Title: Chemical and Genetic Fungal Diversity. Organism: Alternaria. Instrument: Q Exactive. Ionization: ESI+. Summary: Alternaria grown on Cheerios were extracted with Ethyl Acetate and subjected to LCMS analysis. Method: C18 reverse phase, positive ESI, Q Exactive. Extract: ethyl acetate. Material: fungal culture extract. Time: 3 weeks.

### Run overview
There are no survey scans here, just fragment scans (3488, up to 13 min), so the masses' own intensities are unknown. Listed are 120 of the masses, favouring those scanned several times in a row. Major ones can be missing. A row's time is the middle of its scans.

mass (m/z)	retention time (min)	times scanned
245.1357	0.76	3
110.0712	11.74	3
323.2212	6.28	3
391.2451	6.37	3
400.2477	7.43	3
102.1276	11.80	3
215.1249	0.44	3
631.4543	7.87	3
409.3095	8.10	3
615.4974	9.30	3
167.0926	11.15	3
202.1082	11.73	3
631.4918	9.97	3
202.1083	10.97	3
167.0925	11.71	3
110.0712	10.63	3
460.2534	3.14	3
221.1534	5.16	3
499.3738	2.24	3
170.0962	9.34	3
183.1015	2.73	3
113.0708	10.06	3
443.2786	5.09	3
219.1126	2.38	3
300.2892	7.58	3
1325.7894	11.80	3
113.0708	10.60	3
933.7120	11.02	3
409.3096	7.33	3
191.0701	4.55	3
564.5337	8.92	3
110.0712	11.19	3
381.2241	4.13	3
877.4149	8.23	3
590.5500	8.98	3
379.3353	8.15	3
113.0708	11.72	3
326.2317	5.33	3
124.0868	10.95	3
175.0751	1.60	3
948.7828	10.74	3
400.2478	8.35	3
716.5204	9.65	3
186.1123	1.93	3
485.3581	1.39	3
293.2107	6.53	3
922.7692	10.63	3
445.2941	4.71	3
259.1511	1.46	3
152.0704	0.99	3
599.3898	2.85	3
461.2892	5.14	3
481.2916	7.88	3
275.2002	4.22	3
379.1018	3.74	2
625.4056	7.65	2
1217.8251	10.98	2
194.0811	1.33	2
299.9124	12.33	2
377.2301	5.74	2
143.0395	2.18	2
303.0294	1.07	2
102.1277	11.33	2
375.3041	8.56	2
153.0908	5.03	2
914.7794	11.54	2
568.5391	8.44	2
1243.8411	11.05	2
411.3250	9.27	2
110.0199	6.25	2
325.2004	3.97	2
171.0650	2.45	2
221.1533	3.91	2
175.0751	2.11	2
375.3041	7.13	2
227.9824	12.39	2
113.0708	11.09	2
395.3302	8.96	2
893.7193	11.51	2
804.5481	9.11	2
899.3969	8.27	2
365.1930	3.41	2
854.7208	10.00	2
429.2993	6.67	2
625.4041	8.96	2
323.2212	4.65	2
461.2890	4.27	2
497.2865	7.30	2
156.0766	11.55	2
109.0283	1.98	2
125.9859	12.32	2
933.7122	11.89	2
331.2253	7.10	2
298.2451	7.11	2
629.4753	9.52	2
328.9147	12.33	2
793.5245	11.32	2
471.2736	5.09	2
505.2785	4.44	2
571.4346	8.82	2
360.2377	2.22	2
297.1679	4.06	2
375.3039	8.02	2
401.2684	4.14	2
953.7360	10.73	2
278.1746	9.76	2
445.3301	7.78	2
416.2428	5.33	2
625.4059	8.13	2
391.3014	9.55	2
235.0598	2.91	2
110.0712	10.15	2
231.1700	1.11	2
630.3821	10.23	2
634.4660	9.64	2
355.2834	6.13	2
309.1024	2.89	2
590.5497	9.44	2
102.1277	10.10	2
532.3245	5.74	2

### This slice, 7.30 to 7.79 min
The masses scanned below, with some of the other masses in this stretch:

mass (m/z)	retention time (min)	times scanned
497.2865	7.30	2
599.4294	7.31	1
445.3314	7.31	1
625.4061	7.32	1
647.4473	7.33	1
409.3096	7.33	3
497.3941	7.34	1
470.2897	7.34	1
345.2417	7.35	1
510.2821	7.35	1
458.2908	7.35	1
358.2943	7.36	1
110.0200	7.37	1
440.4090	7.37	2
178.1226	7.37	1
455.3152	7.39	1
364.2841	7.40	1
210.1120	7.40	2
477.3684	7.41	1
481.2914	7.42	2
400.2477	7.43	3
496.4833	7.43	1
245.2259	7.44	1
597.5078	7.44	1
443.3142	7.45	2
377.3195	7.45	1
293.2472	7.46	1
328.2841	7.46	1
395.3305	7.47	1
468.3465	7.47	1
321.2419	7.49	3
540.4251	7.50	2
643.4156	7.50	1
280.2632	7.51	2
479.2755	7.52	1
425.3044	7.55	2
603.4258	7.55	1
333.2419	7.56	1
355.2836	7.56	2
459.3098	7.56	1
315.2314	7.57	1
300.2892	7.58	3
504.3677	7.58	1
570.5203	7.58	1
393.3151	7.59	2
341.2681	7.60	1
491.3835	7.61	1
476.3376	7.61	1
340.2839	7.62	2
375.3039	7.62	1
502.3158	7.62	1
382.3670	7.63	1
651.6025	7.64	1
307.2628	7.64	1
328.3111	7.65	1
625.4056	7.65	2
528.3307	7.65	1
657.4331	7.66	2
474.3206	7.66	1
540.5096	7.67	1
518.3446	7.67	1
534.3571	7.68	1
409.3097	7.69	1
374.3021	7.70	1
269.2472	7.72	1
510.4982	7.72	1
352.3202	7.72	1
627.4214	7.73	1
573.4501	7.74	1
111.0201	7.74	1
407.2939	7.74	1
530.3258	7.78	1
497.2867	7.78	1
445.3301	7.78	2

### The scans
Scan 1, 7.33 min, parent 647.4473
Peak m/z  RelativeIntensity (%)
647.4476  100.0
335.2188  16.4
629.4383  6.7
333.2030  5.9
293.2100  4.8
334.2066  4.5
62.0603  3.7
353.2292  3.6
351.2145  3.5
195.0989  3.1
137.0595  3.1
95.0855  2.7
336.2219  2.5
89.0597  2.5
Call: Ion formula probably C36H64NaO8+. A better scan would help confirm this. (p = 0.89).
Peaks: 95.0855 C7H11+; 137.0595 C8H9O2+; 195.0989 C9H16NaO3+; 293.2100 C18H29O3+; 333.2030 C18H30NaO4+; 335.2188 C18H32NaO4+; 351.2145 C18H32NaO5+; 353.2292 C18H34NaO5+; 629.4383 C36H62NaO7+ loss of H2O; 647.4476 C36H64NaO8+ precursor

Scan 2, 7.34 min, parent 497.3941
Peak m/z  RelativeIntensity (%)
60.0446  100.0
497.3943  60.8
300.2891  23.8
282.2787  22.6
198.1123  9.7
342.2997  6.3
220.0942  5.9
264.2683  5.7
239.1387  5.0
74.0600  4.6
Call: Level 4: C28H52N2O5 | [M+H]+.
Peaks: 60.0446 C2H6NO+; 74.0600 C3H8NO+; 198.1123 C10H16NO3+; 239.1387 C12H19N2O3+; 264.2683 C18H34N+; 282.2787 C18H36NO+; 300.2891 C18H38NO2+; 342.2997 C20H40NO3+; 497.3943 C28H53N2O5+ precursor

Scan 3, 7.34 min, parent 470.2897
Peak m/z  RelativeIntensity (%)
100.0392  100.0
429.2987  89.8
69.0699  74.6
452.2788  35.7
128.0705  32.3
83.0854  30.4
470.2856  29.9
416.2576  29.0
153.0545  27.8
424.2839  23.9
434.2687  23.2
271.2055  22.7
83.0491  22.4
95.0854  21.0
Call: Ion formula probably C28H40NO5+. A better scan would help confirm this. (p = 0.88).
Peaks: 69.0699 C5H9+; 83.0491 C5H7O+; 83.0854 C6H11+; 95.0854 C7H11+; 100.0392 C4H6NO2+; 128.0705 C6H10NO2+; 153.0545 C8H9O3+; 271.2055 C19H27O+; 416.2576 C28H34NO2+ loss of 3 H2O; 424.2839 C27H38NO3+ loss of CH2O2; 434.2687 C28H36NO3+ loss of 2 H2O; 452.2788 C28H38NO4+ loss of H2O; 470.2856 C28H40NO5+ precursor

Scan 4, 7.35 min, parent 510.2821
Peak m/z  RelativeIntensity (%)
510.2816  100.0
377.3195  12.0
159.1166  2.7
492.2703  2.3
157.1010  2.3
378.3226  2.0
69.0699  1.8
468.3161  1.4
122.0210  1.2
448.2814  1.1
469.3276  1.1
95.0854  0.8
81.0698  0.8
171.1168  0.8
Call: Ion formula probably C25H45KNO7+. Another ion of the same compound would help confirm this.

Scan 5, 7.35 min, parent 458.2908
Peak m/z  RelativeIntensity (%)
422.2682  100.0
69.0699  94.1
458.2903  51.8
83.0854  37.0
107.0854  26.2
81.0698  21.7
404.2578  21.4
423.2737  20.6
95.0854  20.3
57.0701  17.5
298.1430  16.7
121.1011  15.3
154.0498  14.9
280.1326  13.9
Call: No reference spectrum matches. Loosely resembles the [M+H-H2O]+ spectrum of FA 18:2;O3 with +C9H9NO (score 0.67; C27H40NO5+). Candidate ion formulas, none certain: C27H40NO5+, score 0.78. Top candidate: [M+H]+ of C27H39NO5. If C27H40NO5+: fragments: 422.2682 C27H36NO3+, 404.2578 C27H34NO2+, 298.1430 C18H20NO3+, 154.0498 C7H8NO3+, 107.0854 C8H11+, 95.0854 C7H11+, 83.0854 C6H11+, 81.0698 C6H9+, 69.0699 C5H9+, 57.0701 C4H9+.

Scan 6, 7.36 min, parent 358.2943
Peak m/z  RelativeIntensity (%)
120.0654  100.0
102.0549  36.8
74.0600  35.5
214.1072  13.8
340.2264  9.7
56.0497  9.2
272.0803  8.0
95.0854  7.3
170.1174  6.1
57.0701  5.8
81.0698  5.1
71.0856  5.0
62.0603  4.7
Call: Formula C20H39NO4, ion [M+H]+. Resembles Thr-C16:0 (CCCCCCCCCCCCCCCC(=O)NC(C(=O)O)C(C)O) but not peak for peak; possibly an isomer. Could also be CCCCCCCCCCCCCCCC(=O)NC(CCO)C(=O)O.
Peaks: 56.0497 C3H6N+; 57.0701 C4H9+; 71.0856 C5H11+; 74.0600 C3H8NO+; 81.0698 C6H9+; 95.0854 C7H11+; 102.0549 C4H8NO2+; 120.0654 C4H10NO3+

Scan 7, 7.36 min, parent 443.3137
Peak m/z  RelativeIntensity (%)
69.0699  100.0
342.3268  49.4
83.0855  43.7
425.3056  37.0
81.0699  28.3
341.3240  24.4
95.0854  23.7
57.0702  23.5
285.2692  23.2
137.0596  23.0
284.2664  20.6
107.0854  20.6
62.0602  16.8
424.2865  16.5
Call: Ion formula probably C28H43O4+. A better scan would help confirm this. (p = 0.79).
Peaks: 57.0702 C4H9+; 69.0699 C5H9+; 81.0699 C6H9+; 83.0855 C6H11+; 95.0854 C7H11+; 107.0854 C8H11+; 137.0596 C8H9O2+; 342.3268 C25H42+•; 425.3056 C28H41O3+ loss of H2O

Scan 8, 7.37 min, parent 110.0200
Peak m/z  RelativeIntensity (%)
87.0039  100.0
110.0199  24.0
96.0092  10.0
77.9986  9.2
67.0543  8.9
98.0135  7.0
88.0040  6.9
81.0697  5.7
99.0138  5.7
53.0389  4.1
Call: Reads as inorganic or metal-containing ion. A better scan would help confirm this. (p = 0.89)

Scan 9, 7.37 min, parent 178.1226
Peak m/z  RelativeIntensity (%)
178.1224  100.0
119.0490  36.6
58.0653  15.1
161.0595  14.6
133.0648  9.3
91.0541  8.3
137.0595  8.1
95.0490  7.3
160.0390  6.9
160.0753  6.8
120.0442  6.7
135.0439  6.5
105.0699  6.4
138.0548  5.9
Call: Ion formula C11H16NO+; adduct and structure open. (p = 0.96).
Peaks: 58.0653 C3H8N+; 91.0541 C7H7+ loss of C4H9NO; 95.0490 C6H7O+ loss of C5H9N; 105.0699 C8H9+ loss of C3H7NO; 119.0490 C8H7O+ loss of C3H9N; 120.0442 C7H6NO+ loss of C4H10; 133.0648 C9H9O+ loss of C2H7N; 178.1224 C11H16NO+ precursor
Candidates for C11H16NO [M]+, with the chance of each: (2-formylphenyl)methyl-trimethylazanium, C[N+](C)(C)Cc1ccccc1C=O: 0.25; trimethyl(phenacyl)azanium, C[N+](C)(C)CC(=O)c1ccccc1: 0.04; (3-formylphenyl)methyl-trimethylazanium, C[N+](C)(C)Cc1cccc(C=O)c1: 0.03; something else: 0.68

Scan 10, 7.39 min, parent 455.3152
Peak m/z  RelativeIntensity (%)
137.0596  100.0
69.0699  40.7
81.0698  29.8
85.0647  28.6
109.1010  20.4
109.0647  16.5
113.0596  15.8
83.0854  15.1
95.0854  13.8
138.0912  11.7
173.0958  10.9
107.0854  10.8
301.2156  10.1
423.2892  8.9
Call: Ion formula C29H43O4+; adduct and structure open. (p = 0.99).
Peaks: 69.0699 C5H9+; 81.0698 C6H9+; 83.0854 C6H11+; 85.0647 C5H9O+; 95.0854 C7H11+; 107.0854 C8H11+; 109.0647 C7H9O+; 109.1010 C8H13+; 113.0596 C6H9O2+; 137.0596 C8H9O2+; 173.0958 C12H13O+; 301.2156 C20H29O2+; 423.2892 C28H39O3+ loss of CH4O

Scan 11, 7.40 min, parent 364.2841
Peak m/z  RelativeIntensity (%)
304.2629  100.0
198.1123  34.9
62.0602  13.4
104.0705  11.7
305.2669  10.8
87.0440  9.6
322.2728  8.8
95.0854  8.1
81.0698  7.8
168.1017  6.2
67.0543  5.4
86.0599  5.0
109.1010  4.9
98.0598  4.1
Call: Ion formula C22H38NO3+; adduct and structure open. (p = 0.99).
Peaks: 62.0602 C2H8NO+; 67.0543 C5H7+; 81.0698 C6H9+; 86.0599 C4H8NO+; 87.0440 C4H7O2+; 95.0854 C7H11+; 98.0598 C5H8NO+; 104.0705 C4H10NO2+; 109.1010 C8H13+; 168.1017 C9H14NO2+; 198.1123 C10H16NO3+; 304.2629 C20H34NO+ loss of C2H4O2; 322.2728 C20H36NO2+ loss of C2H2O
Candidates for C22H37NO3 [M+H]+, with the chance of each: CCC=CCC=CCC=CCCCCCCCC(=O)NCCOC(C)=O (in silico): 0.10; something else: 0.90

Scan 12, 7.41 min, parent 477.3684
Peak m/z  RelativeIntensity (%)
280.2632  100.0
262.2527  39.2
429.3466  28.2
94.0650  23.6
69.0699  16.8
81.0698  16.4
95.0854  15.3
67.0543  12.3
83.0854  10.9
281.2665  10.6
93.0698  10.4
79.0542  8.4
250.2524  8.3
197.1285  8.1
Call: Ion formula probably C28H49N2O4+. (p = 0.77).
Peaks: 67.0543 C5H7+; 69.0699 C5H9+; 79.0542 C6H7+; 81.0698 C6H9+; 83.0854 C6H11+; 93.0698 C7H9+; 94.0650 C6H8N+; 95.0854 C7H11+; 197.1285 C10H17N2O2+; 250.2524 C17H32N+; 262.2527 C18H32N+; 280.2632 C18H34NO+; 429.3466 C27H45N2O2+ loss of CH4O2

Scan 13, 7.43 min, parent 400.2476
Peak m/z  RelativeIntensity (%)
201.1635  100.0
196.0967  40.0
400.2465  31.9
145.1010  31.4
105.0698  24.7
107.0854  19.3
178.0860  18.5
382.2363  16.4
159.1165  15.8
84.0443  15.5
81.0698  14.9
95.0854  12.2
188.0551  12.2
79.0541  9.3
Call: Level 2: Altersetin | C24H33NO4 | [M+H]+ | CC=CC=CC1C=CC2CC(C)CCC2C1(C)C(O)=C1C(=O)C(C(C)O)N=C1O The spectrum does not separate it from CC=CC=CC1C=CC2CC(C)CCC2C1(C)C(=O)c1c(O)[nH]c(C(C)O)c1O. Class: Pyrrolines.
Peaks: 79.0541 C6H7+; 81.0698 C6H9+; 84.0443 C4H6NO+; 95.0854 C7H11+; 105.0698 C8H9+; 107.0854 C8H11+; 145.1010 C11H13+; 159.1165 C12H15+; 178.0860 C10H12NO2+; 196.0967 C10H14NO3+; 201.1635 C15H21+; 382.2363 C24H32NO3+ loss of H2O; 400.2465 C24H34NO4+ precursor

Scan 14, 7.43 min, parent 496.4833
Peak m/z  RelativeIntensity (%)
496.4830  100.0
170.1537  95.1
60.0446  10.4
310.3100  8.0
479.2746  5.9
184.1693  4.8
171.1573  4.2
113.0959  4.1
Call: Ion C30H62N3O2+, likely [M+H]+ of C30H61N3O2; structure open. (p = 0.89). Likely class: Fatty Acyls.
Peaks: 60.0446 C2H6NO+; 113.0959 C7H13O+; 170.1537 C10H20NO+; 184.1693 C11H22NO+; 310.3100 C20H40NO+; 496.4830 C30H62N3O2+ precursor
Candidates for C30H61N3O2 [M+H]+, with the chance of each: CCCCCCCCCCCCCCCC(=O)NCCCCNCCCNC(=O)CCCCCC (in silico): 0.11; something else: 0.89

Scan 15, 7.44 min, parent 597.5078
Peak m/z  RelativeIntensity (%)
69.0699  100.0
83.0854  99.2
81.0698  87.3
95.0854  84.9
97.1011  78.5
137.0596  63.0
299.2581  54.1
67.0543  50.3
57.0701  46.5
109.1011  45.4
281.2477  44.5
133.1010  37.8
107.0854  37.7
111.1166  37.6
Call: Ion formula C36H69O6+; adduct and structure open. (p = 0.92). Likely class: Fatty Acyls.
Peaks: 57.0701 C4H9+; 67.0543 C5H7+; 69.0699 C5H9+; 81.0698 C6H9+; 83.0854 C6H11+; 95.0854 C7H11+; 97.1011 C7H13+; 107.0854 C8H11+; 109.1011 C8H13+; 111.1166 C8H15+; 133.1010 C10H13+; 137.0596 C8H9O2+; 281.2477 C18H33O2+; 299.2581 C18H35O3+

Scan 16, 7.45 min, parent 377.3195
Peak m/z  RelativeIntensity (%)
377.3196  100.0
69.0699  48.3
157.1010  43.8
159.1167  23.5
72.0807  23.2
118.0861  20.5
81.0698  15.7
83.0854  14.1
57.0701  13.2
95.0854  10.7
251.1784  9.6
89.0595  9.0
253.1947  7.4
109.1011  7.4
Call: Ion formula C28H41+; adduct and structure open. (p = 0.99).
Peaks: 57.0701 C4H9+; 69.0699 C5H9+; 81.0698 C6H9+; 83.0854 C6H11+; 95.0854 C7H11+; 109.1011 C8H13+; 157.1010 C12H13+; 159.1167 C12H15+; 251.1784 C19H23+; 253.1947 C19H25+; 377.3196 C28H41+ precursor
Candidates for C28H44O2 [M+H-2H2O]+, with the chance of each: CC1=C(C=CC2=CCCC3(C)C2CCC3C(C)C=CC(C)C(C)C)CC(O)CC1O: 0.06; CC(C)C(C)C=CC(C)C1CCC2C3=C(CCC21C)C1(C)CCC(O)CC1(O)C=C3 (in silico): 0.05; something else: 0.89

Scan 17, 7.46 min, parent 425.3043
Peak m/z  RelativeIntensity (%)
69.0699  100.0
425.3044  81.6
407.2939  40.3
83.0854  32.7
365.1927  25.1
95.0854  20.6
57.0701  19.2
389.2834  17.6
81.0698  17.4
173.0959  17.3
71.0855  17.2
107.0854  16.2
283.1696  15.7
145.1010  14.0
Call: Ion formula C28H41O3+; adduct and structure open. (p = 0.94). Likely class: Steroids and steroid derivatives.
Peaks: 57.0701 C4H9+; 69.0699 C5H9+; 71.0855 C5H11+; 81.0698 C6H9+; 83.0854 C6H11+; 95.0854 C7H11+; 107.0854 C8H11+; 145.1010 C11H13+; 173.0959 C12H13O+; 283.1696 C19H23O2+; 389.2834 C28H37O+ loss of 2 H2O; 407.2939 C28H39O2+ loss of H2O; 425.3044 C28H41O3+ precursor

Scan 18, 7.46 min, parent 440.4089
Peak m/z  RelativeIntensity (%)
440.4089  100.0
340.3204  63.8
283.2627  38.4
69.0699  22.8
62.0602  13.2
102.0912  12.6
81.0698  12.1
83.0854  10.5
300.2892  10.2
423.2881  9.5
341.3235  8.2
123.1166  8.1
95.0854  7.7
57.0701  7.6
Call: Ion C27H54NO3+, likely [M+H]+ of C27H53NO3; structure open. (p = 0.91).
Peaks: 57.0701 C4H9+; 62.0602 C2H8NO+; 69.0699 C5H9+; 81.0698 C6H9+; 83.0854 C6H11+; 95.0854 C7H11+; 102.0912 C5H12NO+; 123.1166 C9H15+; 283.2627 C18H35O2+; 300.2892 C18H38NO2+; 340.3204 C21H42NO2+; 440.4089 C27H54NO3+ precursor
Candidates for C27H53NO3 [M+H]+, with the chance of each: CCCCCCCCCCCCCCCC(=O)OCCN1C(C)(C)CC(O)CC1(C)C (in silico): 0.20; something else: 0.80

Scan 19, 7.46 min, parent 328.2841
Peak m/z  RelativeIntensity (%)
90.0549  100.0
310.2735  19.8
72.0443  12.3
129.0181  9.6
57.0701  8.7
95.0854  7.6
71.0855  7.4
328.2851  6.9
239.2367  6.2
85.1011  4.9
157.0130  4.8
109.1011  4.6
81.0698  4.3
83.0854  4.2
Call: Ion C19H38NO3+, likely [M+H]+ of C19H37NO3; structure open. (p = 0.94).
Peaks: 57.0701 C4H9+; 71.0855 C5H11+; 72.0443 C3H6NO+; 81.0698 C6H9+; 83.0854 C6H11+; 85.1011 C6H13+; 90.0549 C3H8NO2+; 95.0854 C7H11+; 109.1011 C8H13+; 239.2367 C16H31O+ loss of C3H7NO2; 310.2735 C19H36NO2+ loss of H2O; 328.2851 C19H38NO3+ precursor
Candidates for C19H37NO3 [M+H]+, with the chance of each: Ala-C16:0, CCCCCCCCCCCCCCCC(=O)NC(C)C(=O)O: 0.07; 3-(hexadecanoylamino)propanoic acid, CCCCCCCCCCCCCCCC(=O)NCCC(=O)O (in silico): 0.07; something else: 0.86

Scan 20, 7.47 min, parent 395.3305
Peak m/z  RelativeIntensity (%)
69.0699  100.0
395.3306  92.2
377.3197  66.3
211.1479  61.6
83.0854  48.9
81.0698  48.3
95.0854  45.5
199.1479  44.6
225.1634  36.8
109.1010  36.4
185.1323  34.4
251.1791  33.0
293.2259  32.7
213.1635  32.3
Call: Ion formula C28H43O+; adduct and structure open. (p = 0.99). Likely class: Steroids and steroid derivatives.
Peaks: 69.0699 C5H9+; 81.0698 C6H9+; 83.0854 C6H11+; 95.0854 C7H11+; 109.1010 C8H13+; 185.1323 C14H17+; 199.1479 C15H19+; 211.1479 C16H19+; 213.1635 C16H21+; 225.1634 C17H21+; 251.1791 C19H23+; 293.2259 C22H29+; 377.3197 C28H41+ loss of H2O; 395.3306 C28H43O+ precursor

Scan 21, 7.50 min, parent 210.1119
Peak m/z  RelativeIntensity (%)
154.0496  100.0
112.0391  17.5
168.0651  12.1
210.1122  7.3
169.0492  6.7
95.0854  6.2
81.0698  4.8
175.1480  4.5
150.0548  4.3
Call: Ion C11H16NO3+, likely [M+H]+ of C11H15NO3; structure open. (p = 0.85).
Peaks: 81.0698 C6H9+; 95.0854 C7H11+; 112.0391 C5H6NO2+ loss of C6H10O; 150.0548 C8H8NO2+ loss of C3H8O; 154.0496 C7H8NO3+ loss of C4H8; 168.0651 C8H10NO3+ loss of C3H6; 210.1122 C11H16NO3+ precursor

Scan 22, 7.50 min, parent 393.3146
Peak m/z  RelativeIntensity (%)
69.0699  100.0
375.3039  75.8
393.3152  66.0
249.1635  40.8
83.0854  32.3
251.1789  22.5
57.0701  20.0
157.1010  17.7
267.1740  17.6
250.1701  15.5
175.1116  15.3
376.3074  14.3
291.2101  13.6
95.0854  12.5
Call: Ion formula C28H41O+; adduct and structure open. (p = 0.97).
Peaks: 57.0701 C4H9+; 69.0699 C5H9+; 83.0854 C6H11+; 95.0854 C7H11+; 157.1010 C12H13+; 175.1116 C12H15O+; 249.1635 C19H21+; 251.1789 C19H23+; 267.1740 C19H23O+; 291.2101 C22H27+; 375.3039 C28H39+ loss of H2O; 393.3152 C28H41O+ precursor

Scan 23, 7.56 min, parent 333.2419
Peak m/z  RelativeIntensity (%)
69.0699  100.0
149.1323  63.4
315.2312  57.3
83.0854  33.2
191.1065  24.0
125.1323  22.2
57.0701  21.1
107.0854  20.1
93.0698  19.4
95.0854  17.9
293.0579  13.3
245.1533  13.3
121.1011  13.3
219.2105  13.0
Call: Ion formula C21H33O3+; adduct and structure open. (p = 1.00). Likely class: Prenol lipids.
Peaks: 57.0701 C4H9+; 69.0699 C5H9+; 83.0854 C6H11+; 93.0698 C7H9+; 95.0854 C7H11+; 107.0854 C8H11+; 125.1323 C9H17+; 149.1323 C11H17+; 191.1065 C12H15O2+; 219.2105 C16H27+; 245.1533 C16H21O2+ loss of C5H12O; 315.2312 C21H31O2+ loss of H2O

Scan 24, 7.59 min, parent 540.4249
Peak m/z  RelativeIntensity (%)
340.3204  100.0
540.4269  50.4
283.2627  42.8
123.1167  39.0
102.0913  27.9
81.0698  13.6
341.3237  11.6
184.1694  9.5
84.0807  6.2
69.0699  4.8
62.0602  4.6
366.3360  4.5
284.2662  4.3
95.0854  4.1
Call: Ion C31H58NO6+, likely [M+H]+ of C31H57NO6; structure open. (p = 0.94). Likely class: Fatty Acyls.
Peaks: 62.0602 C2H8NO+; 69.0699 C5H9+; 81.0698 C6H9+; 84.0807 C5H10N+; 95.0854 C7H11+; 102.0913 C5H12NO+; 123.1167 C9H15+; 184.1694 C11H22NO+; 283.2627 C18H35O2+; 340.3204 C21H42NO2+; 366.3360 C23H44NO2+; 540.4269 C31H58NO6+ precursor
Candidates for C31H57NO6 [M+H]+, with the chance of each: CCCCCCCCCCCCCCCC(=O)OCCN1C(C)(C)CC(OC(=O)CCC(=O)O)CC1(C)C (in silico): 0.23; something else: 0.77

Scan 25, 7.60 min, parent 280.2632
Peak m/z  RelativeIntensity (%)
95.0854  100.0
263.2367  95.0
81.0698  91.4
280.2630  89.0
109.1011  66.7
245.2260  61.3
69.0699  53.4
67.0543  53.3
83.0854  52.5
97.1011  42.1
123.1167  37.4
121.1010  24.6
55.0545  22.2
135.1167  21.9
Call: Ion formula C18H34NO+; adduct and structure open. (p = 1.00). Likely class: Fatty Acyls.
Peaks: 55.0545 C4H7+; 67.0543 C5H7+; 69.0699 C5H9+; 81.0698 C6H9+; 83.0854 C6H11+; 95.0854 C7H11+; 97.1011 C7H13+; 109.1011 C8H13+; 123.1167 C9H15+; 135.1167 C10H15+; 245.2260 C18H29+ loss of H2O + NH3; 263.2367 C18H31O+ loss of NH3; 280.2630 C18H34NO+ precursor

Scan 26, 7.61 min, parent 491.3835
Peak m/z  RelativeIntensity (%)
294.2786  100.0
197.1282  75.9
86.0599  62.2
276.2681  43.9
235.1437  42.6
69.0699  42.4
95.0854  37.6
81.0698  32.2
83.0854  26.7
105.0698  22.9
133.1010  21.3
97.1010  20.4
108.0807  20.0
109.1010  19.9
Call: Ion formula C29H51N2O4+; adduct and structure open. (p = 0.95).
Peaks: 69.0699 C5H9+; 81.0698 C6H9+; 83.0854 C6H11+; 86.0599 C4H8NO+; 95.0854 C7H11+; 97.1010 C7H13+; 105.0698 C8H9+; 108.0807 C7H10N+; 109.1010 C8H13+; 133.1010 C10H13+; 197.1282 C10H17N2O2+; 235.1437 C13H19N2O2+; 276.2681 C19H34N+; 294.2786 C19H36NO+

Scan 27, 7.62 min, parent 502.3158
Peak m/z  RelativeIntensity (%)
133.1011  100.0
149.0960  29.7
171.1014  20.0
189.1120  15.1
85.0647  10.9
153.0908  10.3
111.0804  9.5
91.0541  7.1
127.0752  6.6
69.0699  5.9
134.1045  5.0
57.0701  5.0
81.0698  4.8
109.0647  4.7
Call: C29H40O6, [M+NH4]+: CCCc1ccc(C2OC(C(O)CO)C3OC(c4ccc(CCC)cc4)OC(CCC)C3O2)cc1 or an isomer (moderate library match). Compound class: Benzene and substituted derivatives.
Peaks: 85.0647 C5H9O+; 91.0541 C7H7+; 109.0647 C7H9O+; 133.1011 C10H13+; 149.0960 C10H13O+; 153.0908 C9H13O2+; 171.1014 C9H15O3+; 189.1120 C9H17O4+

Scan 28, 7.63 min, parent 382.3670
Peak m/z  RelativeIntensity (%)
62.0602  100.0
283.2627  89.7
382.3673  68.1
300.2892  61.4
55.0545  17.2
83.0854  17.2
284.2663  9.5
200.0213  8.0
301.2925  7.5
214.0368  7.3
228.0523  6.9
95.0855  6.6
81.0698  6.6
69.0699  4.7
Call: N-acylethanolamine; NAE 22:1; C24H47NO2; [M+H]+.
Peaks: 55.0545 C4H7+; 62.0602 C2H8NO+; 69.0699 C5H9+; 81.0698 C6H9+; 83.0854 C6H11+; 95.0855 C7H11+; 283.2627 C18H35O2+ loss of C6H13N; 300.2892 C18H38NO2+ loss of C6H10; 382.3673 C24H48NO2+ precursor

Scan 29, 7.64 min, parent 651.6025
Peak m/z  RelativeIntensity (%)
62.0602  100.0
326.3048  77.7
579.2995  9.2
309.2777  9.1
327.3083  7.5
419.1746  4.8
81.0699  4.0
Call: Ion formula C40H79N2O4+; adduct and structure open. (p = 1.00). Likely class: Organonitrogen compounds.
Peaks: 62.0602 C2H8NO+; 81.0699 C6H9+; 309.2777 C20H37O2+; 326.3048 C20H40NO2+

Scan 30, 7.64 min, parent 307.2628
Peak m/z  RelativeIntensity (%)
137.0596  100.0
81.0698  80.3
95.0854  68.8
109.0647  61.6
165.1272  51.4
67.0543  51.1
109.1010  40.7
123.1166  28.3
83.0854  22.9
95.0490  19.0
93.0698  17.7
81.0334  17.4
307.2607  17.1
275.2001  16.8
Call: Ion formula C20H35O2+; adduct and structure open. (p = 1.00).
Peaks: 67.0543 C5H7+; 81.0334 C5H5O+; 81.0698 C6H9+; 83.0854 C6H11+; 93.0698 C7H9+; 95.0490 C6H7O+; 95.0854 C7H11+; 109.0647 C7H9O+; 109.1010 C8H13+; 123.1166 C9H15+; 137.0596 C8H9O2+; 165.1272 C11H17O+; 307.2607 C20H35O2+ precursor

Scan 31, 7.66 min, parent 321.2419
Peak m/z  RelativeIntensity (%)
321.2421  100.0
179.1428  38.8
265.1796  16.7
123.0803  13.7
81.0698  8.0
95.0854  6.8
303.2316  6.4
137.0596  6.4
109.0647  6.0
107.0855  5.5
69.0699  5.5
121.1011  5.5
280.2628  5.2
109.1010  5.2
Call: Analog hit: FA 18:3;O | [M+H]+ | delta +26.0157 | +C2H2. Ion C20H33O3+, neutral C20H32O3. The link is tentative.
Peaks: 69.0699 C5H9+; 81.0698 C6H9+; 95.0854 C7H11+; 107.0855 C8H11+; 109.0647 C7H9O+; 109.1010 C8H13+; 123.0803 C8H11O+; 179.1428 C12H19O+; 303.2316 C20H31O2+ loss of H2O; 321.2421 C20H33O3+ precursor

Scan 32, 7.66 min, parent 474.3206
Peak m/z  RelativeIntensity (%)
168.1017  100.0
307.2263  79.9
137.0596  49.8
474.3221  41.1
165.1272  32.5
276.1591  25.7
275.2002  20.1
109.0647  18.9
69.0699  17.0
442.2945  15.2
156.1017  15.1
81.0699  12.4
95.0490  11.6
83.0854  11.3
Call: Ion formula C28H44NO5+; adduct and structure open. (p = 0.95).
Peaks: 69.0699 C5H9+; 81.0699 C6H9+; 83.0854 C6H11+; 95.0490 C6H7O+; 109.0647 C7H9O+; 137.0596 C8H9O2+; 156.1017 C8H14NO2+; 165.1272 C11H17O+; 168.1017 C9H14NO2+; 275.2002 C18H27O2+; 276.1591 C16H22NO3+; 307.2263 C19H31O3+; 442.2945 C27H40NO4+ loss of CH4O; 474.3221 C28H44NO5+ precursor

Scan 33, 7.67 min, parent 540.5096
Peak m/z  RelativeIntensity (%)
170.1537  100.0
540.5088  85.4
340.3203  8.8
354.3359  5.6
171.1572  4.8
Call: Ion formula probably C32H66N3O3+. (p = 0.61).
Peaks: 170.1537 C10H20NO+; 340.3203 C21H42NO2+; 354.3359 C22H44NO2+; 540.5088 C32H66N3O3+ precursor

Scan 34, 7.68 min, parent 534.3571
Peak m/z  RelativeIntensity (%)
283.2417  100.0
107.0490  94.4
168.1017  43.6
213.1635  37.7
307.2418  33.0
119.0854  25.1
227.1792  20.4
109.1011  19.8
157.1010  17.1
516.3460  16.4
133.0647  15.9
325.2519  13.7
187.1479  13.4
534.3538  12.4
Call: Precursor ion composition C34H48NO4+; no structure assigned.
Peaks: 107.0490 C7H7O+; 109.1011 C8H13+; 119.0854 C9H11+; 133.0647 C9H9O+; 157.1010 C12H13+; 168.1017 C9H14NO2+; 187.1479 C14H19+; 213.1635 C16H21+; 227.1792 C17H23+; 283.2417 C21H31+; 307.2418 C23H31+; 325.2519 C23H33O+; 516.3460 C34H46NO3+ loss of H2O; 534.3538 C34H48NO4+ precursor

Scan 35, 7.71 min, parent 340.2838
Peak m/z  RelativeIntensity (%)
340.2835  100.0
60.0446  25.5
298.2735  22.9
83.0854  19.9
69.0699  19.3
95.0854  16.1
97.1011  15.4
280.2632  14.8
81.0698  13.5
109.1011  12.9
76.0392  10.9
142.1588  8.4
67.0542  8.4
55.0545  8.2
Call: Ion C20H38NO3+, likely [M+H]+ of C20H37NO3; structure open. (p = 0.78). Likely class: Fatty Acyls.
Peaks: 55.0545 C4H7+; 60.0446 C2H6NO+; 67.0542 C5H7+; 69.0699 C5H9+; 76.0392 C2H6NO2+; 81.0698 C6H9+; 83.0854 C6H11+; 95.0854 C7H11+; 97.1011 C7H13+; 109.1011 C8H13+; 142.1588 C9H20N+; 280.2632 C18H34NO+ loss of C2H4O2; 298.2735 C18H36NO2+ loss of C2H2O; 340.2835 C20H38NO3+ precursor

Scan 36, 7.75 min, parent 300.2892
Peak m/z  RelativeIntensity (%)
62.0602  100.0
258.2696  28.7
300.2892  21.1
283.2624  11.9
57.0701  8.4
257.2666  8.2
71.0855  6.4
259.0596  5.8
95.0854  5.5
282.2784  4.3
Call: Palmitoylethanolamide, C18H37NO2, [M+H]+, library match (level 2). SMILES C(CCCCC)CCCCCCCCCC(=O)NCCO Branching and double-bond position are not determined by this spectrum. Belongs to Organic acids and derivatives > Carboximidic acids and derivatives.
Peaks: 57.0701 C4H9+; 62.0602 C2H8NO+; 71.0855 C5H11+; 95.0854 C7H11+; 282.2784 C18H36NO+ loss of H2O; 283.2624 C18H35O2+ loss of NH3; 300.2892 C18H38NO2+ precursor

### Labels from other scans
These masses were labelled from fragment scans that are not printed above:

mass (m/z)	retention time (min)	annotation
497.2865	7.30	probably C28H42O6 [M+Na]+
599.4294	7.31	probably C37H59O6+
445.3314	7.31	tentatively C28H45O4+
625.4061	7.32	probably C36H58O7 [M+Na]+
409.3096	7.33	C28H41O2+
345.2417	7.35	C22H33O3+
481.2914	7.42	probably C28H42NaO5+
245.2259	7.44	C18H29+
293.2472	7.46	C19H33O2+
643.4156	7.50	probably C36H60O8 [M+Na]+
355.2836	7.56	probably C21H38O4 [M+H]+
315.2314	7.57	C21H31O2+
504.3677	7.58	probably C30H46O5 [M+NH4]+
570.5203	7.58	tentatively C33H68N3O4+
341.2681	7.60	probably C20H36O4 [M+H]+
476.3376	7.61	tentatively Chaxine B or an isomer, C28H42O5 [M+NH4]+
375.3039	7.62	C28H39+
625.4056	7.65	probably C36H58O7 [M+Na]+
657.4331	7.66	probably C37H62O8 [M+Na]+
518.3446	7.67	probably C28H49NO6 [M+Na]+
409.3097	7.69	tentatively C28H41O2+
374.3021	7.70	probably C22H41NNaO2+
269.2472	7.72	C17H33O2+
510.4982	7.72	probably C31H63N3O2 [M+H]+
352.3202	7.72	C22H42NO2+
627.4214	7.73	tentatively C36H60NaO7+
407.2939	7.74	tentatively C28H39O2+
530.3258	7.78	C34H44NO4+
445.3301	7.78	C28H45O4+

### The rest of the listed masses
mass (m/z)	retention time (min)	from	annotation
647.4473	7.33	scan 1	tentatively C36H64NaO8+
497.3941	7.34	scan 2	probably C28H52N2O5 [M+H]+
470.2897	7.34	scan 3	tentatively C28H40NO5+
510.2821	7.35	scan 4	tentatively C25H45KNO7+
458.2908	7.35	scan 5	unknown
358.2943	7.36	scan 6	tentatively Thr-C16:0 or an isomer, C20H39NO4 [M+H]+
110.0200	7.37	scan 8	probably an inorganic or metal-containing ion
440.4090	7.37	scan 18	probably C27H53NO3 [M+H]+
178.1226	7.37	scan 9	C11H16NO+
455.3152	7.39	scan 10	C29H43O4+
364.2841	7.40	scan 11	C22H38NO3+
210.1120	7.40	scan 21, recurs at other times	probably C11H15NO3 [M+H]+ (perhaps background, or a peak's tail)
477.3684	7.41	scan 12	tentatively C28H49N2O4+
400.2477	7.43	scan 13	putatively Altersetin or an isomer, C24H33NO4 [M+H]+
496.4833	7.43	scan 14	probably C30H61N3O2 [M+H]+
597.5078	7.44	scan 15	C36H69O6+
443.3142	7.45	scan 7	tentatively C28H43O4+
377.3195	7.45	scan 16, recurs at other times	C28H41+ (perhaps background, or a peak's tail)
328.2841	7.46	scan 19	probably C19H37NO3 [M+H]+
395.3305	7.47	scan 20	C28H43O+
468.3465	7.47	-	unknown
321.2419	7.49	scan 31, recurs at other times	probably C20H32O3 [M+H]+ (perhaps background, or a peak's tail)
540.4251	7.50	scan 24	probably C31H57NO6 [M+H]+
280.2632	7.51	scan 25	C18H34NO+
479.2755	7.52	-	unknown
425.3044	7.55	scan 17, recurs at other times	C28H41O3+ (perhaps background, or a peak's tail)
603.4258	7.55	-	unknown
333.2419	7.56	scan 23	C21H33O3+
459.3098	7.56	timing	probably [M+H]+ of the molecule that gives 476.3376 (tentatively Chaxine B or an isomer)
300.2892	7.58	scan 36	putatively Palmitoylethanolamide or an isomer, C18H37NO2 [M+H]+
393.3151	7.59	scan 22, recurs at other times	C28H41O+ (perhaps background, or a peak's tail)
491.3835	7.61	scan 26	C29H51N2O4+
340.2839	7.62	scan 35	probably C20H37NO3 [M+H]+
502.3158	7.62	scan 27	tentatively CCCc1ccc(C2OC(C(O)CO)C3OC(c4ccc(CCC)cc4)OC(CCC)C3O2)cc1 or an isomer, C29H40O6 [M+NH4]+
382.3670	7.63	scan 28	NAE 22:1, C24H47NO2 [M+H]+
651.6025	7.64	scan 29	C40H79N2O4+
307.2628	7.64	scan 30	C20H35O2+
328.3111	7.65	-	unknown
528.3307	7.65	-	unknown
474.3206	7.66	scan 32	C28H44NO5+
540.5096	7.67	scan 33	tentatively C32H66N3O3+
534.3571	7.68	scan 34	C34H48NO4+
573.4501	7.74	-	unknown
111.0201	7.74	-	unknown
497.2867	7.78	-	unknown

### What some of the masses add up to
- At 7.61 min, 2 masses probably come from one molecule, tentatively Chaxine B or an isomer (C28H42O5): 476.3376 [M+NH4]+ and 459.3098 [M+H]+.